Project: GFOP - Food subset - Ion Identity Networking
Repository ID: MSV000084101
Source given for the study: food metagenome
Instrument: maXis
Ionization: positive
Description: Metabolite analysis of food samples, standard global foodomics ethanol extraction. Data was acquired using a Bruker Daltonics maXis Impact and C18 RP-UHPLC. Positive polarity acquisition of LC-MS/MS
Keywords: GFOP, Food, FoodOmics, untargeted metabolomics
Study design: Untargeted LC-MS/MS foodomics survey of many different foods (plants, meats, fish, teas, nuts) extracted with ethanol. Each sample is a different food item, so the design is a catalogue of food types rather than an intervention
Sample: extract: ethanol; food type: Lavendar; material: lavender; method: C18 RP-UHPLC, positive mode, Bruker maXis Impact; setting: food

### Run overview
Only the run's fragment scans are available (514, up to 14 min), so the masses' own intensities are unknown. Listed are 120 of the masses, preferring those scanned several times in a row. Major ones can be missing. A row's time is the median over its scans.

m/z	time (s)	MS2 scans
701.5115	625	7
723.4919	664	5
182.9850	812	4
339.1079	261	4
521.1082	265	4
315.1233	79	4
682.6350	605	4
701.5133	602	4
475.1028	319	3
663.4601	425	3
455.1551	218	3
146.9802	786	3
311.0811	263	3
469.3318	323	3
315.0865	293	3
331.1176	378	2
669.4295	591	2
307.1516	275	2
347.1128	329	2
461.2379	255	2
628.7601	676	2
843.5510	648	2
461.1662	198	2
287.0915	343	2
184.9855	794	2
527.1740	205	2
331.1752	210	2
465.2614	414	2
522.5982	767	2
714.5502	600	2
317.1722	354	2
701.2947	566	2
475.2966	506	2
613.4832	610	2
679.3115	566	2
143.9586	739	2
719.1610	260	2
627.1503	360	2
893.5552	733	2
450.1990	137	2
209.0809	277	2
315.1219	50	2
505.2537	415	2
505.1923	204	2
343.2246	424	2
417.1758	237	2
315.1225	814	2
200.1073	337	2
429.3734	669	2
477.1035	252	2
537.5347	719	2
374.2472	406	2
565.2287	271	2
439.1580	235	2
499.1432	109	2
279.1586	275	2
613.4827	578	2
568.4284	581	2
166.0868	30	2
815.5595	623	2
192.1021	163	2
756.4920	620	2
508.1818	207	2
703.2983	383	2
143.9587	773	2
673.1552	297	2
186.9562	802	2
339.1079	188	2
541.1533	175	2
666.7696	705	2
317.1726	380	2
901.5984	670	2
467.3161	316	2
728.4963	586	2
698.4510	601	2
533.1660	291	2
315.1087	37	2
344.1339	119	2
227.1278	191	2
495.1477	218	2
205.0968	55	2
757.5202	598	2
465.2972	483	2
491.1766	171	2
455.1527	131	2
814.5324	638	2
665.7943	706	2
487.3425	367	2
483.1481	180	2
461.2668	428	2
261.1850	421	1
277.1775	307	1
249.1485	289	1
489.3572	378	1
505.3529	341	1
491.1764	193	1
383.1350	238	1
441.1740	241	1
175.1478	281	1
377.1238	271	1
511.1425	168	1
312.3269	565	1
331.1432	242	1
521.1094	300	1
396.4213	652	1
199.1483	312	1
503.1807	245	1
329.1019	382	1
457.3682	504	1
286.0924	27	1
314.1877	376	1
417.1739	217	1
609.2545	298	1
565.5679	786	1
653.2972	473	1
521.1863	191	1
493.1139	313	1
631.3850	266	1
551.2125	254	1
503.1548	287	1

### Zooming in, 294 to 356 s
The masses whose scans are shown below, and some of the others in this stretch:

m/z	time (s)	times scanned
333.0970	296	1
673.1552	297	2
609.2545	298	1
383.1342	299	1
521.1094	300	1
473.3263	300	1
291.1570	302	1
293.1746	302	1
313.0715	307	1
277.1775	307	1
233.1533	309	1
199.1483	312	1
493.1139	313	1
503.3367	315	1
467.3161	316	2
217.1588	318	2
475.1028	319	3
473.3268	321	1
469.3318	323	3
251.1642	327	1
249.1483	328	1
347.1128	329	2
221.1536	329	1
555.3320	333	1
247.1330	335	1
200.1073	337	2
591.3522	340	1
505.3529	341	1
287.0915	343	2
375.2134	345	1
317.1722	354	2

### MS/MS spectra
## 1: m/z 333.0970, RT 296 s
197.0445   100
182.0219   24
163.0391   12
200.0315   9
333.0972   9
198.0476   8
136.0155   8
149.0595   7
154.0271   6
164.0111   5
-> C17H17O7+; most likely C17H16O7 as [M+H]+. No structure assigned.
Peaks:
  333.0972: C17H17O7+ (precursor)
  197.0445: C9H9O5+ (loss of C8H8O2)
  182.0219: C8H6O5+•
  163.0391: C9H7O3+ (loss of C8H10O4)
  149.0595: C9H9O2+ (loss of C8H8O5)

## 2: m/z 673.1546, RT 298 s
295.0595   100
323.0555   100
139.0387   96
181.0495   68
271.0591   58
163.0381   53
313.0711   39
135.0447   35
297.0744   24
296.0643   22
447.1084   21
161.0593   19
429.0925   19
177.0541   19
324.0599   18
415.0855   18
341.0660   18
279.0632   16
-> C35H29O14+; most likely C35H28O14 as [M+H]+. No structure assigned. Likely class: 2-arylbenzofuran flavonoids.
Possible structures for C35H28O14 [M+H]+ (probability):
  O=C(C=Cc1ccc(O)c2c1C(C(=O)OC=Cc1ccc(O)c(O)c1)C(c1ccc(O)c(O)c1)O2)OC(Cc1ccc(O)c(O)c1)C(=O)O (in silico): 10%
  none of these: 90%
Peaks:
  447.1084: C25H19O8+
  341.0660: C18H13O7+
  323.0555: C18H11O6+
  313.0711: C17H13O6+
  295.0595: C17H11O5+
  181.0495: C9H9O4+
  177.0541: C10H9O3+
  163.0381: C9H7O3+
  161.0593: C10H9O2+
  139.0387: C7H7O3+
  135.0447: C8H7O2+

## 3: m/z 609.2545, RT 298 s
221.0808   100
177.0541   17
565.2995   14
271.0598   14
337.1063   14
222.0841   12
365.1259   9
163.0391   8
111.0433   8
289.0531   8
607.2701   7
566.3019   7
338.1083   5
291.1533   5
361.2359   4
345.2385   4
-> Best ion formula, uncertain: C30H41O13+.
Peaks:
  271.0598: C15H11O5+
  221.0808: C12H13O4+
  177.0541: C10H9O3+
  163.0391: C9H7O3+
  111.0433: C6H7O2+

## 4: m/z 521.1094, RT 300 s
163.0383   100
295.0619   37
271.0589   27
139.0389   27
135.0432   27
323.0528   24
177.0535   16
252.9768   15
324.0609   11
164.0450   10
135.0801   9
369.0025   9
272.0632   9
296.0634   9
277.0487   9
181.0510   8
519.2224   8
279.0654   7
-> Low-mass fragments fit 164.0450 C7H6N3O2+, 139.0389 C7H7O3+, 135.0801 C9H11O+. No formula scored well. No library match.

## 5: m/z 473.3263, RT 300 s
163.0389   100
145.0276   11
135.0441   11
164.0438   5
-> Ion formula C29H45O5+; adduct and structure open.
Peaks:
  163.0389: C9H7O3+
  145.0276: C9H5O2+
  135.0441: C8H7O2+

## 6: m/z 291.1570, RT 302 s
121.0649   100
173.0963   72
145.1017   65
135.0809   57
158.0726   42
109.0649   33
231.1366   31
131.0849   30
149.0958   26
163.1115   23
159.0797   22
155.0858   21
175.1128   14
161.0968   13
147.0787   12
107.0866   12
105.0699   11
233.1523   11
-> Best ion formula, uncertain: C15H24NaO4+.
Peaks:
  231.1366: C13H20NaO2+ (loss of C2H4O2)
  175.1128: C12H15O+
  173.0963: C12H13O+
  163.1115: C11H15O+ (loss of C4H9NaO3)
  161.0968: C11H13O+
  159.0797: C11H11O+
  158.0726: C11H10O+•
  155.0858: C12H11+
  149.0958: C10H13O+ (loss of C5H11NaO3)
  147.0787: C8H12NaO+ (loss of C7H12O3)
  145.1017: C11H13+
  135.0809: C9H11O+ (loss of C6H13NaO3)
  131.0849: C10H11+
  121.0649: C8H9O+ (loss of C7H15NaO3)
  109.0649: C7H9O+ (loss of C8H15NaO3)
  105.0699: C8H9+ (loss of C7H15NaO4)

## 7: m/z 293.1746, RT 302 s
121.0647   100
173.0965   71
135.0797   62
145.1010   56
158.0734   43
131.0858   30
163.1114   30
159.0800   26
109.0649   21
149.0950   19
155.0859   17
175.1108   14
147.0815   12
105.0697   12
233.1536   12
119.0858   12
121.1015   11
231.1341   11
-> C17H25O4+; most likely C17H24O4 as [M+H]+. No structure assigned.
Peaks:
  233.1536: C15H21O2+ (loss of C2H4O2)
  175.1108: C12H15O+ (loss of C5H10O3)
  173.0965: C12H13O+ (loss of C5H12O3)
  163.1114: C11H15O+ (loss of C6H10O3)
  159.0800: C11H11O+ (loss of C6H14O3)
  158.0734: C11H10O+•
  155.0859: C12H11+
  145.1010: C11H13+ (loss of C6H12O4)
  135.0797: C9H11O+ (loss of C8H14O3)
  131.0858: C10H11+ (loss of C7H14O4)
  121.1015: C9H13+ (loss of C8H12O4)
  121.0647: C8H9O+ (loss of C9H16O3)
  119.0858: C9H11+ (loss of C8H14O4)
  109.0649: C7H9O+ (loss of C10H16O3)
  105.0697: C8H9+ (loss of C9H16O4)

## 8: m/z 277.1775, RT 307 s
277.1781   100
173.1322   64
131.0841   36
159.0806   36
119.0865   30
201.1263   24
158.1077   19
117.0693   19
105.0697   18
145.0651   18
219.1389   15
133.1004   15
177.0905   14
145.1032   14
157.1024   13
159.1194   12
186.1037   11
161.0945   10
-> Best ion formula, uncertain: C15H26NaO3+.
Peaks:
  277.1781: C15H26NaO3+ (precursor)
  173.1322: C13H17+
  161.0945: C9H14NaO+ (loss of C6H12O2)
  133.1004: C10H13+
  119.0865: C9H11+
  117.0693: C9H9+
  105.0697: C8H9+

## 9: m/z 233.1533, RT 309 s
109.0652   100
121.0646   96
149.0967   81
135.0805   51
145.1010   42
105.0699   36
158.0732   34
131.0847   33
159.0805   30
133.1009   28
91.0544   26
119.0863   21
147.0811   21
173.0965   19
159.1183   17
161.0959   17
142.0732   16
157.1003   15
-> C15H21O2+; most likely C15H20O2 as [M+H]+. No structure assigned. Likely class: Prenol lipids.
Peaks:
  173.0965: C12H13O+ (loss of C3H8O)
  161.0959: C11H13O+ (loss of C4H8O)
  159.0805: C11H11O+ (loss of C4H10O)
  158.0732: C11H10O+•
  157.1003: C12H13+ (loss of C3H8O2)
  149.0967: C10H13O+ (loss of C5H8O)
  147.0811: C10H11O+ (loss of C5H10O)
  145.1010: C11H13+ (loss of C4H8O2)
  135.0805: C9H11O+ (loss of C6H10O)
  133.1009: C10H13+ (loss of C5H8O2)
  131.0847: C10H11+ (loss of C5H10O2)
  121.0646: C8H9O+ (loss of C7H12O)
  119.0863: C9H11+ (loss of C6H10O2)
  109.0652: C7H9O+ (loss of C8H12O)
  105.0699: C8H9+ (loss of C7H12O2)
  91.0544: C7H7+ (loss of C8H14O2)

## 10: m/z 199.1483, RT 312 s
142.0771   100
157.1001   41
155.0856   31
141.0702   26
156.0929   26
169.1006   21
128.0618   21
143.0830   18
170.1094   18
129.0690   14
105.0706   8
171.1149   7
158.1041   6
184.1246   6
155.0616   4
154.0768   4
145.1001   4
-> Ion formula C15H19+; adduct and structure open.
Peaks:
  170.1094: C13H14+•
  169.1006: C13H13+ (loss of C2H6)
  156.0929: C12H12+•
  155.0856: C12H11+ (loss of C3H8)
  142.0771: C11H10+•
  141.0702: C11H9+ (loss of C4H10)
  129.0690: C10H9+ (loss of C5H10)
  128.0618: C10H8+•
  105.0706: C8H9+ (loss of C7H10)

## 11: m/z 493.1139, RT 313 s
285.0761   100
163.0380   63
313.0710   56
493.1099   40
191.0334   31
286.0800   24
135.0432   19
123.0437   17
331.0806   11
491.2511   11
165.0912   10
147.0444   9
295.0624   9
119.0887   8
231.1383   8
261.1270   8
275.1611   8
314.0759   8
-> Best ion formula, uncertain: C26H21O10+.
Possible structures for C26H20O10 [M+H]+ (probability):
  Salvianolic acid C, O=C(C=Cc1ccc(O)c2oc(-c3ccc(O)c(O)c3)cc12)OC(Cc1ccc(O)c(O)c1)C(=O)O: 5%
  O=C(O)C=Cc1ccc(OC2Oc3ccc(C=CC(=O)O)cc3OC2c2ccc(O)c(O)c2)c(O)c1: 4%
  O=C(C=Cc1ccc2c(c1)OC(c1ccc(O)c(O)c1)C(C(=O)O)O2)OC=Cc1ccc(O)c(O)c1: 4%
  O=C(C=Cc1ccc2c(c1)OC(C(=O)O)C(c1ccc(O)c(O)c1)O2)OC=Cc1ccc(O)c(O)c1: 3%
  O=C(O)C=Cc1ccc2c(c1)OC(c1ccc(O)c(O)c1)C(c1cc(O)c(O)cc1C=CC(=O)O)O2: 3%
  none of these: 81%
Peaks:
  493.1099: C26H21O10+ (precursor)
  331.0806: C17H15O7+ (loss of C9H6O3)
  313.0710: C17H13O6+ (loss of C9H8O4)
  285.0761: C16H13O5+
  261.1270: C19H17O+
  191.0334: C10H7O4+
  165.0912: C10H13O2+
  147.0444: C9H7O2+
  135.0432: C8H7O2+
  123.0437: C7H7O2+

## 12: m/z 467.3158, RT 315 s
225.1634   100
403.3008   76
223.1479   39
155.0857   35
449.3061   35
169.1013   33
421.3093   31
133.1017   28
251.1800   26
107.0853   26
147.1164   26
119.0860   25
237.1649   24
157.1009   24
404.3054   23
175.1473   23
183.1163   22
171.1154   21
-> Ion formula C30H43O4+; adduct and structure open.
Peaks:
  449.3061: C30H41O3+ (loss of H2O)
  421.3093: C29H41O2+ (loss of CH2O2)
  403.3008: C29H39O+ (loss of CH2O2 + H2O)
  251.1800: C19H23+
  225.1634: C17H21+
  223.1479: C17H19+
  183.1163: C14H15+
  175.1473: C13H19+
  169.1013: C13H13+
  157.1009: C12H13+
  155.0857: C12H11+
  147.1164: C11H15+
  133.1017: C10H13+
  119.0860: C9H11+
  107.0853: C8H11+

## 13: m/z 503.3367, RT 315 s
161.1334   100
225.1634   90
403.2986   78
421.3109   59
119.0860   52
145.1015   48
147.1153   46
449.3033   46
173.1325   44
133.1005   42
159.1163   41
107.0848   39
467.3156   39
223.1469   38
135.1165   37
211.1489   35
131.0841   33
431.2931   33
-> Ion formula C30H47O6+; adduct and structure open.
Peaks:
  467.3156: C30H43O4+ (loss of 2 H2O)
  421.3109: C29H41O2+
  403.2986: C29H39O+
  225.1634: C17H21+
  211.1489: C16H19+
  173.1325: C13H17+
  161.1334: C12H17+
  159.1163: C12H15+
  145.1015: C11H13+
  135.1165: C10H15+
  133.1005: C10H13+
  119.0860: C9H11+
  107.0848: C8H11+

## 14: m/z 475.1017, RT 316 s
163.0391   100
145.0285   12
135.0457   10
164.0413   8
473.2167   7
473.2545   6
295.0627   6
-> Best ion formula, uncertain: C26H19O9+.
Peaks:
  163.0391: C9H7O3+
  145.0285: C9H5O2+

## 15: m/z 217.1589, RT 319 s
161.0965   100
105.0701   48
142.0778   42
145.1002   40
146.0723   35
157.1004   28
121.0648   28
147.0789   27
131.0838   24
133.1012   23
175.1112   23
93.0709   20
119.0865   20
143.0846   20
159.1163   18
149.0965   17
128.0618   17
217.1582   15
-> Ion formula C15H21O+; adduct and structure open.
Peaks:
  217.1582: C15H21O+ (precursor)
  175.1112: C12H15O+ (loss of C3H6)
  161.0965: C11H13O+ (loss of C4H8)
  159.1163: C12H15+ (loss of C3H6O)
  157.1004: C12H13+ (loss of C3H8O)
  149.0965: C10H13O+ (loss of C5H8)
  146.0723: C10H10O+•
  143.0846: C11H11+ (loss of C4H10O)
  142.0778: C11H10+•
  133.1012: C10H13+ (loss of C5H8O)
  128.0618: C10H8+•
  121.0648: C8H9O+ (loss of C7H12)
  119.0865: C9H11+ (loss of C6H10O)
  105.0701: C8H9+ (loss of C7H12O)
  93.0709: C7H9+ (loss of C8H12O)

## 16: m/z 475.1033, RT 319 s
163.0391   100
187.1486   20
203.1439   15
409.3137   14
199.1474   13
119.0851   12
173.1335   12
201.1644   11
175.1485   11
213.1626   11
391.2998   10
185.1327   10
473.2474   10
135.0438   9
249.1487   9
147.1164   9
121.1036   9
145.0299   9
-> Best ion formula, uncertain: C26H19O9+. This scan alone may not settle the call.

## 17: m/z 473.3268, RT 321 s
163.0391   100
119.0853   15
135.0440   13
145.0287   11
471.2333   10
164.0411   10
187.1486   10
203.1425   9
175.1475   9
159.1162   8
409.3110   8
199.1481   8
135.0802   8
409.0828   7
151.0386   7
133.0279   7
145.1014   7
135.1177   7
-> Best ion formula, uncertain: C29H45O5+.
Peaks:
  409.3110: C28H41O2+ (loss of CH2O2 + H2O)
  203.1425: C14H19O+
  199.1481: C15H19+
  187.1486: C14H19+
  175.1475: C13H19+
  163.0391: C9H7O3+
  159.1162: C12H15+
  151.0386: C8H7O3+
  145.1014: C11H13+
  145.0287: C9H5O2+
  135.1177: C10H15+
  135.0802: C9H11O+
  135.0440: C8H7O2+
  133.0279: C8H5O2+
  119.0853: C9H11+

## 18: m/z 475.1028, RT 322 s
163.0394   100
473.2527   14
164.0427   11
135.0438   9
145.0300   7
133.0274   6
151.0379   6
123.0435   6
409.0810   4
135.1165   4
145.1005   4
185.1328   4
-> Best ion formula, uncertain: C26H19O9+. Another ion of the same compound would help confirm this.
Peaks:
  163.0394: C9H7O3+
  135.0438: C8H7O2+
  133.0274: C8H5O2+
  123.0435: C7H7O2+

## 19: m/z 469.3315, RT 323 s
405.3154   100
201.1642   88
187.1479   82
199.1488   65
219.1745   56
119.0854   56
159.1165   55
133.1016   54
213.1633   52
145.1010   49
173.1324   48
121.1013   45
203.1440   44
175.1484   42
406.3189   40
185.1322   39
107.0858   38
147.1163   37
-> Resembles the [M+H]+ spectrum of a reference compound (C=C(C)C1CCC2(C(=O)O)CCC3(C)C(CCC4C5(C)CCC(=O)C(C)(C)C5C(O)CC43C)C12, m/z 471.3469); the precursor differs by -H2. Formula C30H44O4, [M+H]+. Reads as two fewer hydrogens (one more ring or double bond). Treat the relationship as a lead only.
Peaks:
  405.3154: C29H41O+ (loss of CH2O2 + H2O)
  219.1745: C15H23O+
  213.1633: C16H21+
  203.1440: C14H19O+
  201.1642: C15H21+
  199.1488: C15H19+
  187.1479: C14H19+
  185.1322: C14H17+
  175.1484: C13H19+
  173.1324: C13H17+
  159.1165: C12H15+
  147.1163: C11H15+
  145.1010: C11H13+
  133.1016: C10H13+
  121.1013: C9H13+
  119.0854: C9H11+
  107.0858: C8H11+

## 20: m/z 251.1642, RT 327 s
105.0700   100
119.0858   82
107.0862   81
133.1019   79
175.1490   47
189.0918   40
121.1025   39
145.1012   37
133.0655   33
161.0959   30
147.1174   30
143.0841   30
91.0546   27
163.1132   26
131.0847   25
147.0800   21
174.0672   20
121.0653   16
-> C15H23O3+; most likely C15H22O3 as [M+H]+. No structure assigned.
Possible structures for C15H22O3 [M+H]+ (probability):
  Warburganal, CC1(C)CCCC2(C)C1CC=C(C=O)C2(O)C=O: 18%
  CC1CC=C2C1CC1(O)C(=O)CC2(C)C1(C)CO: 6%
  Drechslerine F, CC(C)C1CCC2(C)C3COC(=O)C3C1C21CO1: 5%
  CC1CC(=O)C2C(C)(C)CCCC23C(=O)OCC13: 4%
  none of these: 67%
Peaks:
  189.0918: C12H13O2+
  175.1490: C13H19+ (loss of C2H4O3)
  161.0959: C11H13O+ (loss of C4H10O2)
  147.1174: C11H15+ (loss of C4H8O3)
  147.0800: C10H11O+ (loss of C5H12O2)
  145.1012: C11H13+ (loss of C4H10O3)
  133.1019: C10H13+ (loss of C5H10O3)
  133.0655: C9H9O+ (loss of C6H14O2)
  131.0847: C10H11+ (loss of C5H12O3)
  121.0653: C8H9O+ (loss of C7H14O2)
  119.0858: C9H11+ (loss of C6H12O3)
  107.0862: C8H11+ (loss of C7H12O3)
  105.0700: C8H9+ (loss of C7H14O3)
  91.0546: C7H7+ (loss of C8H16O3)

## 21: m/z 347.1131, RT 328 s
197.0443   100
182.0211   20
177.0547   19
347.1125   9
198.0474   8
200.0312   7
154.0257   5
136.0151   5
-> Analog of 2',3-Dihydroxy-4,4',6'-Trimethoxychalcone (COc1cc(O)c(C(=O)C=Cc2ccc(OC)c(O)c2)c(OC)c1); mass difference +15.9949, +O. Likely C18H18O7, observed as [M+H]+. Reads as an extra oxygen (hydroxylated or oxidized form). The formula is firmer than the structure.
Peaks:
  347.1125: C18H19O7+ (precursor)
  197.0443: C9H9O5+ (loss of C9H10O2)
  182.0211: C8H6O5+•
  177.0547: C10H9O3+ (loss of C8H10O4)

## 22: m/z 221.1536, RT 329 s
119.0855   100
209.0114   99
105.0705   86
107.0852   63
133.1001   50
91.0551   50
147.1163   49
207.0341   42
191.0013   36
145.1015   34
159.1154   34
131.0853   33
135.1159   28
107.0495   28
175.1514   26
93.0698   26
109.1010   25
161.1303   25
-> Ion formula C14H21O2+; adduct and structure open.
Peaks:
  147.1163: C11H15+ (loss of C3H6O2)
  145.1015: C11H13+ (loss of C3H8O2)
  135.1159: C10H15+ (loss of C4H6O2)
  131.0853: C10H11+ (loss of C4H10O2)
  119.0855: C9H11+ (loss of C5H10O2)
  109.1010: C8H13+ (loss of C6H8O2)
  107.0852: C8H11+ (loss of C6H10O2)
  107.0495: C7H7O+ (loss of C7H14O)
  105.0705: C8H9+ (loss of C6H12O2)
  93.0698: C7H9+ (loss of C7H12O2)
  91.0551: C7H7+ (loss of C7H14O2)

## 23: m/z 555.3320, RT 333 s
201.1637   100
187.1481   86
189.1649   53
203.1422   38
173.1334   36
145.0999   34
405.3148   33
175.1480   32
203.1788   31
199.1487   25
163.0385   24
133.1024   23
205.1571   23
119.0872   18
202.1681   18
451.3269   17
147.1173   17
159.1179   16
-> Best ion formula, uncertain: C33H47O7+.
Peaks:
  405.3148: C29H41O+ (loss of C4H6O6)
  203.1788: C15H23+
  203.1422: C14H19O+
  201.1637: C15H21+
  199.1487: C15H19+
  187.1481: C14H19+
  175.1480: C13H19+
  173.1334: C13H17+
  163.0385: C9H7O3+
  147.1173: C11H15+

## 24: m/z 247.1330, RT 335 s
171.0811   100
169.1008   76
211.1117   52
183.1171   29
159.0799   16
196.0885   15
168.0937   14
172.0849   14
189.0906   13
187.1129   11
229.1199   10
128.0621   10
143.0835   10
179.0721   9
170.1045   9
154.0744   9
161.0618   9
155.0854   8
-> Ion formula C15H19O3+; adduct and structure open.
Peaks:
  211.1117: C15H15O+ (loss of 2 H2O)
  196.0885: C14H12O+•
  189.0906: C12H13O2+ (loss of C3H6O)
  183.1171: C14H15+ (loss of CH2O2 + H2O)
  171.0811: C12H11O+ (loss of C3H8O2)
  169.1008: C13H13+ (loss of C2H6O3)
  168.0937: C13H12+•
  159.0799: C11H11O+ (loss of C4H8O2)
  155.0854: C12H11+ (loss of C3H8O3)

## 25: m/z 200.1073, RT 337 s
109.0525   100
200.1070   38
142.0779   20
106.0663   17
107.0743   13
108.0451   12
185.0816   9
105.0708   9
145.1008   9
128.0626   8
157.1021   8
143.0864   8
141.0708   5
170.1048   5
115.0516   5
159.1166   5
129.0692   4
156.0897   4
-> C13H14NO+; most likely C13H13NO as [M+H]+. No structure assigned. Likely class: Benzene and substituted derivatives. This scan alone may not settle the call.
Peaks:
  200.1070: C13H14NO+ (precursor)
  157.1021: C12H13+ (loss of HNCO)
  145.1008: C11H13+ (loss of C2HNO)
  143.0864: C11H11+ (loss of C2H3NO)
  142.0779: C11H10+•
  141.0708: C11H9+ (loss of C2H5NO)
  129.0692: C10H9+ (loss of C3H5NO)
  109.0525: C6H7NO+•
  108.0451: C6H6NO+ (loss of C7H8)
  105.0708: C8H9+ (loss of C5H5NO)

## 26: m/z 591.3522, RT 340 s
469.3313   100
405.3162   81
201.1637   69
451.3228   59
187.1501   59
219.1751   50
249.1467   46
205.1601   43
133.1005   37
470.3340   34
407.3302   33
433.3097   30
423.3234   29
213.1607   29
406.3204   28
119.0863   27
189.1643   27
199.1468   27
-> Best ion formula, uncertain: C33H51O9+.
Peaks:
  469.3313: C30H45O4+ (loss of C3H6O5)
  433.3097: C30H41O2+
  407.3302: C29H43O+ (loss of C4H8O8)
  405.3162: C29H41O+ (loss of C4H10O8)
  219.1751: C15H23O+
  201.1637: C15H21+
  189.1643: C14H21+
  133.1005: C10H13+
  119.0863: C9H11+

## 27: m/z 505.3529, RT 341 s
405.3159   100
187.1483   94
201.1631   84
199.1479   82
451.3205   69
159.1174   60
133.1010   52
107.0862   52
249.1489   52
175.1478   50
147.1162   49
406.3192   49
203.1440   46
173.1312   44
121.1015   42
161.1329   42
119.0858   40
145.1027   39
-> C30H49O6+; most likely C30H48O6 as [M+H]+. No structure assigned. Likely class: Prenol lipids.
Peaks:
  451.3205: C30H43O3+ (loss of 3 H2O)
  405.3159: C29H41O+
  249.1489: C15H21O3+
  203.1440: C14H19O+
  201.1631: C15H21+
  199.1479: C15H19+
  187.1483: C14H19+
  175.1478: C13H19+
  161.1329: C12H17+
  159.1174: C12H15+
  147.1162: C11H15+
  133.1010: C10H13+
  121.1015: C9H13+
  119.0858: C9H11+
  107.0862: C8H11+

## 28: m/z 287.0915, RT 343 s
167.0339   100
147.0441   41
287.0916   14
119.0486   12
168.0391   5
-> Level 2: Sakuranetin | C16H14O5 | [M+H]+ | COc1cc(O)c2c(c1)OC(c1ccc(O)cc1)CC2=O. (Phenylpropanoids and polyketides > Flavonoids).
Peaks:
  287.0916: C16H15O5+ (precursor)
  167.0339: C8H7O4+ (loss of C8H8O)
  147.0441: C9H7O2+ (loss of C7H8O3)
  119.0486: C8H7O+ (loss of C8H8O4)

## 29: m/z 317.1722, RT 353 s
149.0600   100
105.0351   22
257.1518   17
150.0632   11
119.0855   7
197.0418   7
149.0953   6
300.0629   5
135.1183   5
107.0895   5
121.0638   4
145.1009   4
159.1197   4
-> Mass differences fit C2H4O2 to 257.1518. Low-mass fragments fit 119.0855 C9H11+. No formula scored well. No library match.

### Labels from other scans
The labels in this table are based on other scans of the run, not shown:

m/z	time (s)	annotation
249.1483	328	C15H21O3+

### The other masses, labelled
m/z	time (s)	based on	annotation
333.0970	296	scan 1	probably C17H16O7 [M+H]+
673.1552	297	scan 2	probably C35H28O14 [M+H]+
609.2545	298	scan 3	tentatively C30H41O13+
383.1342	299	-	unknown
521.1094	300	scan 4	unknown
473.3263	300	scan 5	C29H45O5+
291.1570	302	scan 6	tentatively C15H24NaO4+
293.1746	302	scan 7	probably C17H24O4 [M+H]+
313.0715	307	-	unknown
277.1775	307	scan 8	tentatively C15H26NaO3+
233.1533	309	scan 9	probably C15H20O2 [M+H]+
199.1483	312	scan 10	C15H19+
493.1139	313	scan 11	tentatively C26H21O10+
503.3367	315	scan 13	C30H47O6+
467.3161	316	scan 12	C30H43O4+
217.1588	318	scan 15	C15H21O+
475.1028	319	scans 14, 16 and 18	tentatively C26H19O9+
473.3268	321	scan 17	tentatively C29H45O5+
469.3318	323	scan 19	probably C30H44O4 [M+H]+
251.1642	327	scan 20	probably C15H22O3 [M+H]+
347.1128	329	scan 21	probably C18H18O7 [M+H]+
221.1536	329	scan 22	C14H21O2+
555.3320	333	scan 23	tentatively C33H47O7+
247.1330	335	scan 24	C15H19O3+
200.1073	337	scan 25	probably C13H13NO [M+H]+
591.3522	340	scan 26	tentatively C33H51O9+
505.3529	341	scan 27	probably C30H48O6 [M+H]+
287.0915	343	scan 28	putatively Sakuranetin, C16H14O5 [M+H]+
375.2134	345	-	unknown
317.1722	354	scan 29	unknown